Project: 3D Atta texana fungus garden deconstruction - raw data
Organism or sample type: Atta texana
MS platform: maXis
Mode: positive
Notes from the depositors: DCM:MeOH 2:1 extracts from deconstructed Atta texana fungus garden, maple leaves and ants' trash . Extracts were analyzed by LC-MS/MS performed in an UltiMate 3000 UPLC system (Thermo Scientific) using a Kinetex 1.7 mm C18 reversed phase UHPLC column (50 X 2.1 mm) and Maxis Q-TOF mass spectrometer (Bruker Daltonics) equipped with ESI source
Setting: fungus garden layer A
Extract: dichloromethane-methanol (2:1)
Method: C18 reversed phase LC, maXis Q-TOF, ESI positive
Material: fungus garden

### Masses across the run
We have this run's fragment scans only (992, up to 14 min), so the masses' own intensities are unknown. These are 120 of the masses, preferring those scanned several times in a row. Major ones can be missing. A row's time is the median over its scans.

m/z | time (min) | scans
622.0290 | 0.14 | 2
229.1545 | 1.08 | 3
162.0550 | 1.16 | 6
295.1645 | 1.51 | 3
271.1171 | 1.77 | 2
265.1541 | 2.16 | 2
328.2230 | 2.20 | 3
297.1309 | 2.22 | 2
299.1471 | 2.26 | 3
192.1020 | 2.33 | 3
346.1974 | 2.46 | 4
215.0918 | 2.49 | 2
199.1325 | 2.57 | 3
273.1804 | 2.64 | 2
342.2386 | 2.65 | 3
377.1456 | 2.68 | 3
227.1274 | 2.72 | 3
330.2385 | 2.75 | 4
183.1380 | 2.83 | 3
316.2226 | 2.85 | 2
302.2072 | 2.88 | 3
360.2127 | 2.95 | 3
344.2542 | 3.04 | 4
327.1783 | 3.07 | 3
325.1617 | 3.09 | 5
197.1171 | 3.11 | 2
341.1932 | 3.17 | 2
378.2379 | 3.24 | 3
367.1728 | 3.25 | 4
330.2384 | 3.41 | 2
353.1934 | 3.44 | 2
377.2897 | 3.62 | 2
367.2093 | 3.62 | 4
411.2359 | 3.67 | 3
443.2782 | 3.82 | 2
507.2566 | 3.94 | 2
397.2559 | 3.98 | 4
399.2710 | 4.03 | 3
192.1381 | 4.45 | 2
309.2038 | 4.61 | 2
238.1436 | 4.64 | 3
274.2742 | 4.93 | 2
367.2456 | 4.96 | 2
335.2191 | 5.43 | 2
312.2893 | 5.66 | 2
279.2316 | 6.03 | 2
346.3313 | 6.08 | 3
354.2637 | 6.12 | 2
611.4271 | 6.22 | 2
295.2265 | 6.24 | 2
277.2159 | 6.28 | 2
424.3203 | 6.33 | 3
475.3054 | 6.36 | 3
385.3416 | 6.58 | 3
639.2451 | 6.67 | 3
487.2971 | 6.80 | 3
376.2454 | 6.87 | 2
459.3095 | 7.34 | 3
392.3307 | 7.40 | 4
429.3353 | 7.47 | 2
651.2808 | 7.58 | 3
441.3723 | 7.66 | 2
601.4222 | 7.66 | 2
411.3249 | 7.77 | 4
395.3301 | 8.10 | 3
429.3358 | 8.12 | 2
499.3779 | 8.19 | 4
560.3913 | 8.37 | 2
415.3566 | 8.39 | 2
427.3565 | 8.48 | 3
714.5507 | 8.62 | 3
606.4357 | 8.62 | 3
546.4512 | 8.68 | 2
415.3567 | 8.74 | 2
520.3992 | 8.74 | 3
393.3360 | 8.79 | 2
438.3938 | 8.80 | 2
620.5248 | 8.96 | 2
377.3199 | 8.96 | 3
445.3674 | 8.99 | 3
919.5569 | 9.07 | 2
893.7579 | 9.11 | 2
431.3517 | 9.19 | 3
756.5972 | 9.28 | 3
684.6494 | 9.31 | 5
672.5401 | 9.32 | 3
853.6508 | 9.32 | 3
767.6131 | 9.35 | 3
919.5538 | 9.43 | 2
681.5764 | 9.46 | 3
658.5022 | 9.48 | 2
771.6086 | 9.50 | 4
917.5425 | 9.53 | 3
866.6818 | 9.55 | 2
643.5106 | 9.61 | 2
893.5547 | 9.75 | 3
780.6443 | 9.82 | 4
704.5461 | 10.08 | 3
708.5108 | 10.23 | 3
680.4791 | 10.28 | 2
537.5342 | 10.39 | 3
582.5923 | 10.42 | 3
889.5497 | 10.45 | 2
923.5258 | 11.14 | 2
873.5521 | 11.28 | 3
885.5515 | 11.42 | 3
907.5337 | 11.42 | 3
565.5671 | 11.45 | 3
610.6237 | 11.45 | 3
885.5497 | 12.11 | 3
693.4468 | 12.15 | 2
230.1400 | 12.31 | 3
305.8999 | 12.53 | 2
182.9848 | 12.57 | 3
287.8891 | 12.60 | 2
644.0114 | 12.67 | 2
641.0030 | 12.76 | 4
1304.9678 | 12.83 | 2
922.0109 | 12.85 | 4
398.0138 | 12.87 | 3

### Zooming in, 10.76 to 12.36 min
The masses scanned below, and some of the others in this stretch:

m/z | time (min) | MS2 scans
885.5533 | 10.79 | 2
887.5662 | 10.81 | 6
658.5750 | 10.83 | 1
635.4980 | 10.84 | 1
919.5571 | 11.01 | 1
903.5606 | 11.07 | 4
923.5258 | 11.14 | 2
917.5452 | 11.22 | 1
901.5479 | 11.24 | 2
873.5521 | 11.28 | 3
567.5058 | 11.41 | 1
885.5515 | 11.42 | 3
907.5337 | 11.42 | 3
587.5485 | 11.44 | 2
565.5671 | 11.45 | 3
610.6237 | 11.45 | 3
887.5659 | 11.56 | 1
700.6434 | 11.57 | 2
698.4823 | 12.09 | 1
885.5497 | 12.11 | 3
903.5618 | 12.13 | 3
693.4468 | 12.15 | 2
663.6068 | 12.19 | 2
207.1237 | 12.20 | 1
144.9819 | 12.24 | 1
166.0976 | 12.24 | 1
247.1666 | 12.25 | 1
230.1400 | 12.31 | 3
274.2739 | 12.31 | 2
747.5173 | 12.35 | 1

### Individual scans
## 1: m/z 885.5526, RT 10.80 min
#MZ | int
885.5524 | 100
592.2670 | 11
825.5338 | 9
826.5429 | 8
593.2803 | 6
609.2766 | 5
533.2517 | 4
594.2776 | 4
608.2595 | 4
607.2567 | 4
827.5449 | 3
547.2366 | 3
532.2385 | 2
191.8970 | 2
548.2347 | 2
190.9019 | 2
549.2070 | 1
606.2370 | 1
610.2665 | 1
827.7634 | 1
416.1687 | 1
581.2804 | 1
Best ion formula, uncertain: C55H73N4O6+. A better scan would help confirm this. Confidence 0.77.
Annotated peaks:
533.2517: C30H35N3O6+•
547.2366: C33H31N4O4+
581.2804: C39H37N2O3+
592.2670: C37H38NO6+
594.2776: C41H38O4+•
607.2567: C35H35N4O6+
825.5338: C53H69N4O4+ (C2H4O2 lost)
885.5524: precursor
Ranked candidates for C55H72N4O6 [M+H]+:
C=CC1=C(C)C2=NC1=CC1=NC(=C(CC)C1=CO)C=C1N=C3C(=C1C)C(=O)C(C(=O)OC)C3=C1NC(=C2)C(C)C1CCC(=O)OCC=C(C)CCCC(C)CCCC(C)CCCC(C)C 0.08
C=CC1=C(C)C2=NC1=CC1=NC(=C(CC)C1=CO)C=c1[nH]c3c(c1C)C(=O)C(C(=O)OC)C=3C1=NC(=C2)C(C)C1CCC(=O)OCC=C(C)CCCC(C)CCCC(C)CCCC(C)C 0.07
CCC1c2cc3[nH]c4c(c3C)C(=O)C(C(=O)OC)=c4c3nc(cc4[nH]c(cc(n2)C1C)c(=C(C)O)c4C)C(C)C3CCC(=O)OCC=C(C)CCCC(C)CCC=C(C)CCC=C(C)C 0.06
CCC1c2cc3[nH]c4c(c5nc(cc6[nH]c(cc(n2)C1C)c(C(C)=O)c6C)C(C)C5CCC(=O)OCC=C(C)CCCC(C)CCC=C(C)CCC=C(C)C)C(C(=O)OC)=C(O)c4c3C 0.06
other 0.73

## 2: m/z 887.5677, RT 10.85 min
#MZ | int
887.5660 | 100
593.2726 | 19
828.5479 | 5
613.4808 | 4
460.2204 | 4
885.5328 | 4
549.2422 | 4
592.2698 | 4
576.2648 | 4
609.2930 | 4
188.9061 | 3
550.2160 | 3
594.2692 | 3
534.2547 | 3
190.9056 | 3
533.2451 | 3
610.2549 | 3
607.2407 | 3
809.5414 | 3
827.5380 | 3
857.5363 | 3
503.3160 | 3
Best ion formula, uncertain: C55H75N4O6+.

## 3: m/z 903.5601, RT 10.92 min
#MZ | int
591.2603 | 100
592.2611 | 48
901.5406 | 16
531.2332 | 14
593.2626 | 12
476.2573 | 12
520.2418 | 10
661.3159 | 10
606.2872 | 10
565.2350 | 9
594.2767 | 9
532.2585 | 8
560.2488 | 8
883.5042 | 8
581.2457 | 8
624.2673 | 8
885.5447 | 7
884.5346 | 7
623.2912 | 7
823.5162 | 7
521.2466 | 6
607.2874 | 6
Ion C55H75N4O7+, likely [M+H]+ of C55H74N4O7; structure open. A better scan would help confirm this. Confidence 0.77.
Annotated peaks:
476.2573: C33H34NO2+
520.2418: C29H34N3O6+
532.2585: C34H34N3O3+
565.2350: C34H33N2O6+
591.2603: C35H35N4O5+
606.2872: C38H40NO6+
624.2673: C36H38N3O7+
661.3159: C42H45O7+
823.5162: C53H67N4O4+

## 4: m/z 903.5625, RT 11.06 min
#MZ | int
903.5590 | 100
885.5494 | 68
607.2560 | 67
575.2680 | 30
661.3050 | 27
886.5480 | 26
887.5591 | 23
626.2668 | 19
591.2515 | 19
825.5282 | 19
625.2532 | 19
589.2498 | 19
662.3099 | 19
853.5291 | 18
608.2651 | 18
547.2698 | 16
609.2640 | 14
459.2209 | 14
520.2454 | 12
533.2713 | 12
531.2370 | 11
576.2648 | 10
Ion C55H75N4O7+, likely [M+H]+ of C55H74N4O7; structure open. Confidence 0.76.
Annotated peaks:
459.2209: C32H29NO2+•
520.2454: C29H34N3O6+
533.2713: C36H37O4+
575.2680: C35H35N4O4+
576.2648: C36H36N2O5+•
591.2515: C36H35N2O6+
607.2560: C35H35N4O6+
608.2651: C37H38NO7+
661.3050: C39H41N4O6+
662.3099: C41H44NO7+
853.5291: C54H69N4O5+
885.5494: C55H73N4O6+ (H2O lost)
903.5590: precursor
Ranked candidates for C55H74N4O7 [M+H]+:
C=Cc1c(C)c2cc3nc(c4c5nc(cc6[nH]c(cc1[nH]2)c(C)c6CC)C(C)=C5C(=O)OC4(O)C(=O)OC)C(CCC(=O)OCC=C(C)CCCC(C)CCCC(C)CCCC(C)C)C3C 0.14
C=Cc1c(C)c2cc3nc(c4c5nc(cc6[nH]c(cc1[nH]2)c(C)c6CC)C(C)=C5C1(O)OOC41C(=O)OC)C(CCC(=O)OCC=C(C)CCCC(C)CCCC(C)CCCC(C)C)C3C 0.04
other 0.82

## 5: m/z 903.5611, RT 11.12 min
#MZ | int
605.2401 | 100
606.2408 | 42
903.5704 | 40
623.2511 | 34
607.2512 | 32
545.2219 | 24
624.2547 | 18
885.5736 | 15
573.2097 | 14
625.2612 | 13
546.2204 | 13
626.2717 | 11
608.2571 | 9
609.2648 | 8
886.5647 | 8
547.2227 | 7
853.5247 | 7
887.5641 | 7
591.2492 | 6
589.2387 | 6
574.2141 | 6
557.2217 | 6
Best ion formula, uncertain: C55H75N4O7+. Confidence 0.51.
Annotated peaks:
545.2219: C35H31NO5+•
547.2227: C34H31N2O5+
591.2492: C36H35N2O6+
605.2401: C35H33N4O6+
623.2511: C35H35N4O7+
624.2547: C35H36N4O7+•
626.2717: C35H38N4O7+•
853.5247: C54H69N4O5+
903.5704: precursor
Ranked candidates for C55H74N4O7 [M+H]+:
C=Cc1c(C)c2cc3nc(c4c5[nH]c(cc6nc(cc1[nH]2)C(C=O)=C6CC)c(C)c5C(=O)C4(O)C(=O)OC)C(CCC(=O)OCCC(C)CCCC(C)CCCC(C)CCCC(C)C)C3C (in silico) 0.10
other 0.90

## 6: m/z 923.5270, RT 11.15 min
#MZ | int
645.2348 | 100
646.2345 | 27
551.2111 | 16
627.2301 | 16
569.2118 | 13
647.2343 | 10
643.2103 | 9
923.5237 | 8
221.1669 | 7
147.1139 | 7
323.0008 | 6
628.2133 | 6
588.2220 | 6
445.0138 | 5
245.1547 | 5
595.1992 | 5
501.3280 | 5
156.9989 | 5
Best ion formula, uncertain: C55H72N4NaO7+. A better scan would help confirm this.

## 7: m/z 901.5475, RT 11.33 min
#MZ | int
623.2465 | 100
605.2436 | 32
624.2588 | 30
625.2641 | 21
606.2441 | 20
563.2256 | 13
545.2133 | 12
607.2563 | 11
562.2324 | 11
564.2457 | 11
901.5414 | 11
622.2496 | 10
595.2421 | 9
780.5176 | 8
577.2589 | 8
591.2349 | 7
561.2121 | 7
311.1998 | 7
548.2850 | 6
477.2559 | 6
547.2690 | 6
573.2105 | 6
Best ion formula, uncertain: C55H73N4O7+. Confidence 0.71.
Annotated peaks:
311.1998: C21H27O2+
545.2133: C30H31N3O7+•
561.2121: C33H29N4O5+
562.2324: C34H32N3O5+
573.2105: C34H29N4O5+
577.2589: C37H37O6+
591.2349: C37H35O7+
595.2421: C35H35N2O7+
605.2436: C37H35NO7+•
606.2441: C35H34N4O6+•
607.2563: C35H35N4O6+
624.2588: C35H36N4O7+•
625.2641: C35H37N4O7+
780.5176: C50H70NO6+
901.5414: precursor

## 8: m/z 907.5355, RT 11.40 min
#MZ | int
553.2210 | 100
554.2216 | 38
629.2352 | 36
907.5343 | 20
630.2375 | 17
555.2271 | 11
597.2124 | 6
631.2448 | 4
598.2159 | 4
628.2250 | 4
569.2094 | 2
Best ion formula, uncertain: C55H72N4NaO6+. Confidence 0.51.
Annotated peaks:
597.2124: C34H30N4NaO5+
629.2352: C35H34N4NaO6+
907.5343: precursor
Ranked candidates for C55H72N4O6 [M+Na]+:
Pheophytin-b, C=Cc1c(C)c2cc3nc(c4c5[nH]c(cc6nc(cc1[nH]2)C(C=O)=C6CC)c(C)c5C(=O)C4C(=O)OC)C(CCC(=O)OCC=C(C)CCCC(C)CCCC(C)CCCC(C)C)C3C 0.13
other 0.87

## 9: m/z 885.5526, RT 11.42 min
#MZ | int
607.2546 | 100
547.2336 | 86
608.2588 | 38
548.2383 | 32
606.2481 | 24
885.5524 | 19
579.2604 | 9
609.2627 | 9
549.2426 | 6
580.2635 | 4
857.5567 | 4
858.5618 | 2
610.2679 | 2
Ion C55H73N4O6+, likely [M+H]+ of C55H72N4O6; structure open. Confidence 0.90. Likely class: Tetrapyrroles and derivatives.
Annotated peaks:
547.2336: C33H31N4O4+
579.2604: C34H35N4O5+
606.2481: C35H34N4O6+•
607.2546: C35H35N4O6+
885.5524: precursor

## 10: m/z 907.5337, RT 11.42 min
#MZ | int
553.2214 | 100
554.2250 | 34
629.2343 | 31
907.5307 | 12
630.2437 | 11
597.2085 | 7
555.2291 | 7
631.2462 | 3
Elutes with scan 9, and together they fit one molecule, C55H72N4O6, as [M+H]+ there and [M+Na]+ here. So this ion is probably C55H72N4NaO6+.
Annotated peaks:
597.2085: C34H30N4NaO5+
629.2343: C35H34N4NaO6+
630.2437: C35H35N4NaO6+•
907.5307: precursor
Ranked candidates for C55H72N4O6 [M+Na]+:
Pheophytin-b, C=Cc1c(C)c2cc3nc(c4c5[nH]c(cc6nc(cc1[nH]2)C(C=O)=C6CC)c(C)c5C(=O)C4C(=O)OC)C(CCC(=O)OCC=C(C)CCCC(C)CCCC(C)CCCC(C)C)C3C 0.13
other 0.87

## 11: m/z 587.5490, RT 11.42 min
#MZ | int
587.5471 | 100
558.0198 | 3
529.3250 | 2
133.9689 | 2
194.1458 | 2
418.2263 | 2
Ion formula C36H72N2NaO2+; adduct and structure open. This ion alone may not settle the call.

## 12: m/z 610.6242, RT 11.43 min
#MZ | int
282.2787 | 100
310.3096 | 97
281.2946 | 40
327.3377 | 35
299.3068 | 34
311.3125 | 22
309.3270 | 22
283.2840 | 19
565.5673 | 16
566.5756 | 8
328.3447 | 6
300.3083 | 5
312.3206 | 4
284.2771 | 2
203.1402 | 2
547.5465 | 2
Precursor loses C2H7N to 565.5673. Formula candidates: C38H80N3O2+, score 0.47. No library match.

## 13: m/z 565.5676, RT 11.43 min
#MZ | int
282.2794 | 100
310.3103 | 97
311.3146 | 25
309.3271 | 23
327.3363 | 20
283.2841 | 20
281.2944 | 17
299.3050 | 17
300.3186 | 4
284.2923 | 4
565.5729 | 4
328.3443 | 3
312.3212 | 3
[M+H]+ of C36H72N2O2; probably N-[2-(hexadecanoylamino)ethyl]octadecanamide, CCCCCCCCCCCCCCCCCC(=O)NCCNC(=O)CCCCCCCCCCCCCCC or a near isomer. Confidence 0.73.
Annotated peaks:
281.2944: C18H37N2+
282.2794: C18H36NO+
299.3050: C18H39N2O+
309.3271: C20H41N2+
310.3103: C20H40NO+
327.3363: C20H43N2O+
565.5729: precursor

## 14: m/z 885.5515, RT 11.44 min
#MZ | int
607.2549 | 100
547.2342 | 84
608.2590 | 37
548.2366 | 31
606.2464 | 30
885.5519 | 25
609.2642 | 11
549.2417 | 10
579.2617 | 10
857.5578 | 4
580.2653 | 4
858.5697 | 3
Ion C55H73N4O6+, likely [M+H]+ of C55H72N4O6; structure open. Confidence 0.90.
Annotated peaks:
547.2342: C33H31N4O4+
579.2617: C34H35N4O5+
606.2464: C35H34N4O6+•
607.2549: C35H35N4O6+
857.5578: C54H73N4O5+ (CO lost)
885.5519: precursor

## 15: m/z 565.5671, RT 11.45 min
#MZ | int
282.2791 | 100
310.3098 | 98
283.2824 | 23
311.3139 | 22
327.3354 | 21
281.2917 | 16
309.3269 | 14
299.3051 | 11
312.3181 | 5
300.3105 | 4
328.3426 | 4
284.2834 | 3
[M+H]+ of C36H72N2O2; probably N-[2-(hexadecanoylamino)ethyl]octadecanamide, CCCCCCCCCCCCCCCCCC(=O)NCCNC(=O)CCCCCCCCCCCCCCC or a near isomer. Confidence 0.73.
Annotated peaks:
282.2791: C18H36NO+
299.3051: C18H39N2O+
309.3269: C20H41N2+
310.3098: C20H40NO+
327.3354: C20H43N2O+

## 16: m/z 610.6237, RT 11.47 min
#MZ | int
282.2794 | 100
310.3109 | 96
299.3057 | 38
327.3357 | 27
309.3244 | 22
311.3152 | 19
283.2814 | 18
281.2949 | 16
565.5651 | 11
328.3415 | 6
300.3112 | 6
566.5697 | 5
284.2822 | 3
Precursor loses C2H7N to 565.5651. Formula candidates: C38H80N3O2+, score 0.59. The first would be C38H79N3O2 as [M+H]+. If C38H80N3O2+: fragment formulas: 565.5651 C36H73N2O2+, 327.3357 C20H43N2O+, 310.3109 C20H40NO+, 299.3057 C18H39N2O+, 282.2794 C18H36NO+, 281.2949 C18H37N2+. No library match.

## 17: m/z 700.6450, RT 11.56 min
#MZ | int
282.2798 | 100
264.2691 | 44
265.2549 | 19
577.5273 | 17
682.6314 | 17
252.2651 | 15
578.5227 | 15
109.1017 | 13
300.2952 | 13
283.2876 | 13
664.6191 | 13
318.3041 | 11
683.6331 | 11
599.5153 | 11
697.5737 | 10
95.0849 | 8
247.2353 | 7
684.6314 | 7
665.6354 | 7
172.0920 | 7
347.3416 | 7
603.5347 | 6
Ion formula C42H86NO6+; adduct and structure open. Confidence 0.99.
Annotated peaks:
95.0849: C7H11+
109.1017: C8H13+
264.2691: C18H34N+
282.2798: C18H36NO+
682.6314: C42H84NO5+ (H2O lost)

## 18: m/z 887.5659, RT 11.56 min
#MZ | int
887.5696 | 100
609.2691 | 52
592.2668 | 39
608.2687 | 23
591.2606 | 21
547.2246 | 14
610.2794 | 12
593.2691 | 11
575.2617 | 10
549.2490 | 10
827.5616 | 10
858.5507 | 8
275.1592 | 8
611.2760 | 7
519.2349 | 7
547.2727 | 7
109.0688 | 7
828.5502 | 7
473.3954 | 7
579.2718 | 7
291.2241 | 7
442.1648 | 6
Ion C55H75N4O6+, likely [M+H]+ of C55H74N4O6; structure open. A better scan would help confirm this. Confidence 0.86.
Annotated peaks:
275.1592: C12H23N2O5+
442.1648: C27H24NO5+
473.3954: C26H53N2O5+
519.2349: C29H33N3O6+•
547.2246: C34H31N2O5+
547.2727: C34H35N4O3+
549.2490: C33H33N4O4+
579.2718: C37H39O6+
591.2606: C35H35N4O5+
592.2668: C37H38NO6+
609.2691: C35H37N4O6+
610.2794: C35H38N4O6+•
827.5616: C54H73N3O4+•
887.5696: precursor
Ranked candidates for C55H74N4O6 [M+H]+:
Bacteriochlorophyll B, CC=C1c2cc3[nH]c4c(c3C)C(=O)C(C(=O)OC)c4c3nc(cc4[nH]c(cc(n2)C1C)c(C(C)=O)c4C)C(C)C3CCC(=O)OCC=C(C)CCCC(C)CCCC(C)CCCC(C)C 0.15
C=Cc1c2[nH]c(c1C)C=C1NC(=C3c4[nH]c(c(C)c4C(=O)C3C(=O)OC)C=c3[nH]c(c(C=O)c3CC)=C2)C(CCC(=O)OCC=C(C)CCCC(C)CCCC(C)CCCC(C)C)C1C 0.05
C=CC1=C(C)C2=NC1=CC1=NC(=CC3=C(C)C4=C(O)C(C(=O)OC)C(=C5NC(=C2)C(C)C5CCC(=O)OCC=C(C)CCCC(C)CCCC(C)CCCC(C)C)C4=N3)C(CC)=C1OC 0.03
other 0.77

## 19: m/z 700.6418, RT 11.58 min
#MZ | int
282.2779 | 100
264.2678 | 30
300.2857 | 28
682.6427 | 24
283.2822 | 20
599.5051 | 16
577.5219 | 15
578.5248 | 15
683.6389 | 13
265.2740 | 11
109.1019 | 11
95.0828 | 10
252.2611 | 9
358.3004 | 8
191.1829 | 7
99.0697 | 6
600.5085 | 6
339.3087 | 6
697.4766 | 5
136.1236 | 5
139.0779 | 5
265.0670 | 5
Best ion formula, uncertain: C42H86NO6+. Confidence 0.83.
Annotated peaks:
109.1019: C8H13+
264.2678: C18H34N+
282.2779: C18H36NO+

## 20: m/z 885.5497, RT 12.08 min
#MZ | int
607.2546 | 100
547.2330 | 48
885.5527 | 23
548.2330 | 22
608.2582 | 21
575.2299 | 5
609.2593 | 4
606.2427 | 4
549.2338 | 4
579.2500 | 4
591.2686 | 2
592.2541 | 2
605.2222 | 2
Ion C55H73N4O6+, likely [M+H]+ of C55H72N4O6; structure open. Confidence 0.88. Likely class: Tetrapyrroles and derivatives.
Annotated peaks:
547.2330: C33H31N4O4+
548.2330: C34H32N2O5+•
575.2299: C34H31N4O5+
607.2546: C35H35N4O6+
885.5527: precursor

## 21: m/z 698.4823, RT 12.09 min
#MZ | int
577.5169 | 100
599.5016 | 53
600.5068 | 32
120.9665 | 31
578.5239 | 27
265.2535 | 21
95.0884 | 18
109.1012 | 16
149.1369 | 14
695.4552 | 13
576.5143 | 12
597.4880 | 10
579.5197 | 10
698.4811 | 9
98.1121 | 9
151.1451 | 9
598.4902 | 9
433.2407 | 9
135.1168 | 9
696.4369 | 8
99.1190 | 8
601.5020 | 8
Precursor loses H3PO4 to 600.5068. Small ions: 135.1168 C10H15+, 109.1012 C8H13+. No formula scored well. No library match.

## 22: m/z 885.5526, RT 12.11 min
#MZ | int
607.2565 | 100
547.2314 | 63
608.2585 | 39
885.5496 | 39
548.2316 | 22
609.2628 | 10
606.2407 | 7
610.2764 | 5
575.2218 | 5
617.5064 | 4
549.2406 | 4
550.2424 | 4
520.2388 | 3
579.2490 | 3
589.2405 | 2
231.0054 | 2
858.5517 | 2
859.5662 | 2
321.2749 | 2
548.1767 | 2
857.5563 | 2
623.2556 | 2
Ion C55H73N4O6+, likely [M+H]+ of C55H72N4O6; structure open. Confidence 0.88.
Annotated peaks:
547.2314: C33H31N4O4+
548.2316: C34H32N2O5+•
549.2406: C34H33N2O5+
607.2565: C35H35N4O6+
885.5496: precursor

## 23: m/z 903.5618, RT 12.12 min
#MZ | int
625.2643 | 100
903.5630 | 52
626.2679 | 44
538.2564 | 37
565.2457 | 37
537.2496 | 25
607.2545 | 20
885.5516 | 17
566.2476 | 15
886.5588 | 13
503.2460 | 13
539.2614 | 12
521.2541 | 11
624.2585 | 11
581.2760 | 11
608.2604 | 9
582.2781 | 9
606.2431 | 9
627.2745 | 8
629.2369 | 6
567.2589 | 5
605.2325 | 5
Best ion formula, uncertain: C55H75N4O7+. This ion alone may not settle the call. Confidence 0.79.
Annotated peaks:
537.2496: C32H33N4O4+
565.2457: C33H33N4O5+
567.2589: C33H35N4O5+
581.2760: C34H37N4O5+
607.2545: C35H35N4O6+
624.2585: C35H36N4O7+•
625.2643: C35H37N4O7+
885.5516: C55H73N4O6+ (H2O lost)
886.5588: C55H74N4O6+•
903.5630: precursor

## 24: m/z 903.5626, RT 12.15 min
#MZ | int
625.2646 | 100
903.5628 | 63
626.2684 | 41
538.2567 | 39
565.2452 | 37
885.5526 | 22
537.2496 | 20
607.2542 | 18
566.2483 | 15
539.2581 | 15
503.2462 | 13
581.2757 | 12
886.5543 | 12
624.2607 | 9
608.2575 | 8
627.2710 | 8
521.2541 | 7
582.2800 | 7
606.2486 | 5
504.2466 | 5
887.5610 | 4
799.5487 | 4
Best ion formula, uncertain: C55H75N4O7+. This ion alone may not settle the call. Confidence 0.63.
Annotated peaks:
537.2496: C32H33N4O4+
565.2452: C33H33N4O5+
581.2757: C34H37N4O5+
606.2486: C37H36NO7+
607.2542: C35H35N4O6+
625.2646: C35H37N4O7+
885.5526: C55H73N4O6+ (H2O lost)
903.5628: precursor

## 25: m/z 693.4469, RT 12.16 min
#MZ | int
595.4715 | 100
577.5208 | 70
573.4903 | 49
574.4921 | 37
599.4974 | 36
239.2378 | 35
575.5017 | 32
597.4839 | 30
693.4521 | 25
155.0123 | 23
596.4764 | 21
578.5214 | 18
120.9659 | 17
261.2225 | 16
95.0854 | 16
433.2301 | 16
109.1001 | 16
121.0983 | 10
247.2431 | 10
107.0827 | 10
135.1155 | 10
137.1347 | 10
Ion formula C37H67NaO8P+; adduct and structure open. A better scan would help confirm this.

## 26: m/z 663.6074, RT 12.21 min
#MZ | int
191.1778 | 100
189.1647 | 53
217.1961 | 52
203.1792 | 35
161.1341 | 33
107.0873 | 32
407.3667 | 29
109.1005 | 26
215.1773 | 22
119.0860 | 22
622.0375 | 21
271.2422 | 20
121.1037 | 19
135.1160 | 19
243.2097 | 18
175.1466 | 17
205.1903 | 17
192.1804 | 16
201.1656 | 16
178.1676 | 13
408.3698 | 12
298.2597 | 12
Ion formula C46H79O2+; adduct and structure open.

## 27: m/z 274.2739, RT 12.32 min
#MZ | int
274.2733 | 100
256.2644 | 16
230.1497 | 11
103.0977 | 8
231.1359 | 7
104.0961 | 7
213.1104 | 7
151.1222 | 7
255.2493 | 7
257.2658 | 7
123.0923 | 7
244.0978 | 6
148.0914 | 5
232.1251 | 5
Best ion formula, uncertain: C16H36NO2+.

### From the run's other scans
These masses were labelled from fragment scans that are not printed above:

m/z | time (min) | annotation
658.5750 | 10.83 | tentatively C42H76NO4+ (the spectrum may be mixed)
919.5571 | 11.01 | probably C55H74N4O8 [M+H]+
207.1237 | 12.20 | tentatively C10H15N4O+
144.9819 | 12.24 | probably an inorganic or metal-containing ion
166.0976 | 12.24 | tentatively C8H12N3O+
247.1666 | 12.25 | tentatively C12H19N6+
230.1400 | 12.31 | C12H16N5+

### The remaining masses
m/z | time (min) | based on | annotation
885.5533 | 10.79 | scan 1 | tentatively C55H73N4O6+
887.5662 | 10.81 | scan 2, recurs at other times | tentatively C55H75N4O6+ (perhaps background, or a peak's tail)
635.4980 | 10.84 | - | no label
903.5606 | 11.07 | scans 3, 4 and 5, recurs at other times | probably C55H74N4O7 [M+H]+ (perhaps background, or a peak's tail)
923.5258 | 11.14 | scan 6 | tentatively C55H72N4NaO7+
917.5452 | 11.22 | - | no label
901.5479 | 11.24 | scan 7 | tentatively C55H73N4O7+
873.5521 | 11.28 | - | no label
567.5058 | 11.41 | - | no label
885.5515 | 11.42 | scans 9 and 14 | probably C55H72N4O6 [M+H]+
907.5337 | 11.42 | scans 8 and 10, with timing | probably [M+Na]+ of the molecule that gives 885.5515 (C55H72N4O6)
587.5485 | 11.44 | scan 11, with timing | probably [M+Na]+ of the molecule that gives 565.5671 (likely N-[2-(hexadecanoylamino)ethyl]octadecanamide or an isomer), usually a lab contaminant
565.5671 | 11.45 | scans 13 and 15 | likely N-[2-(hexadecanoylamino)ethyl]octadecanamide or an isomer, C36H72N2O2 [M+H]+, usually a lab contaminant
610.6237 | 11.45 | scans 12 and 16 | no label
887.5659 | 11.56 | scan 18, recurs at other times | probably C55H74N4O6 [M+H]+ (perhaps background, or a peak's tail)
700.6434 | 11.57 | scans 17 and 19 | C42H86NO6+
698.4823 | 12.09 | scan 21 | no label
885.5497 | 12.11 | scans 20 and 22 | probably C55H72N4O6 [M+H]+
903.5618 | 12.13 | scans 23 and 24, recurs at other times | tentatively C55H75N4O7+ (perhaps background, or a peak's tail)
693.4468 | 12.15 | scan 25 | probably C37H67NaO8P+
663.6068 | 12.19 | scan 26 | probably C46H79O2+
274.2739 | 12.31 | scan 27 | tentatively C16H36NO2+
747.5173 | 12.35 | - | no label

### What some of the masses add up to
- At 11.42 min, 2 masses probably come from one molecule, C55H72N4O6: 885.5515 [M+H]+ and 907.5337 [M+Na]+.
- At 11.45 min, 2 masses probably come from one molecule, likely N-[2-(hexadecanoylamino)ethyl]octadecanamide or an isomer (C36H72N2O2), usually a lab contaminant: 565.5671 [M+H]+ and 587.5485 [M+Na]+.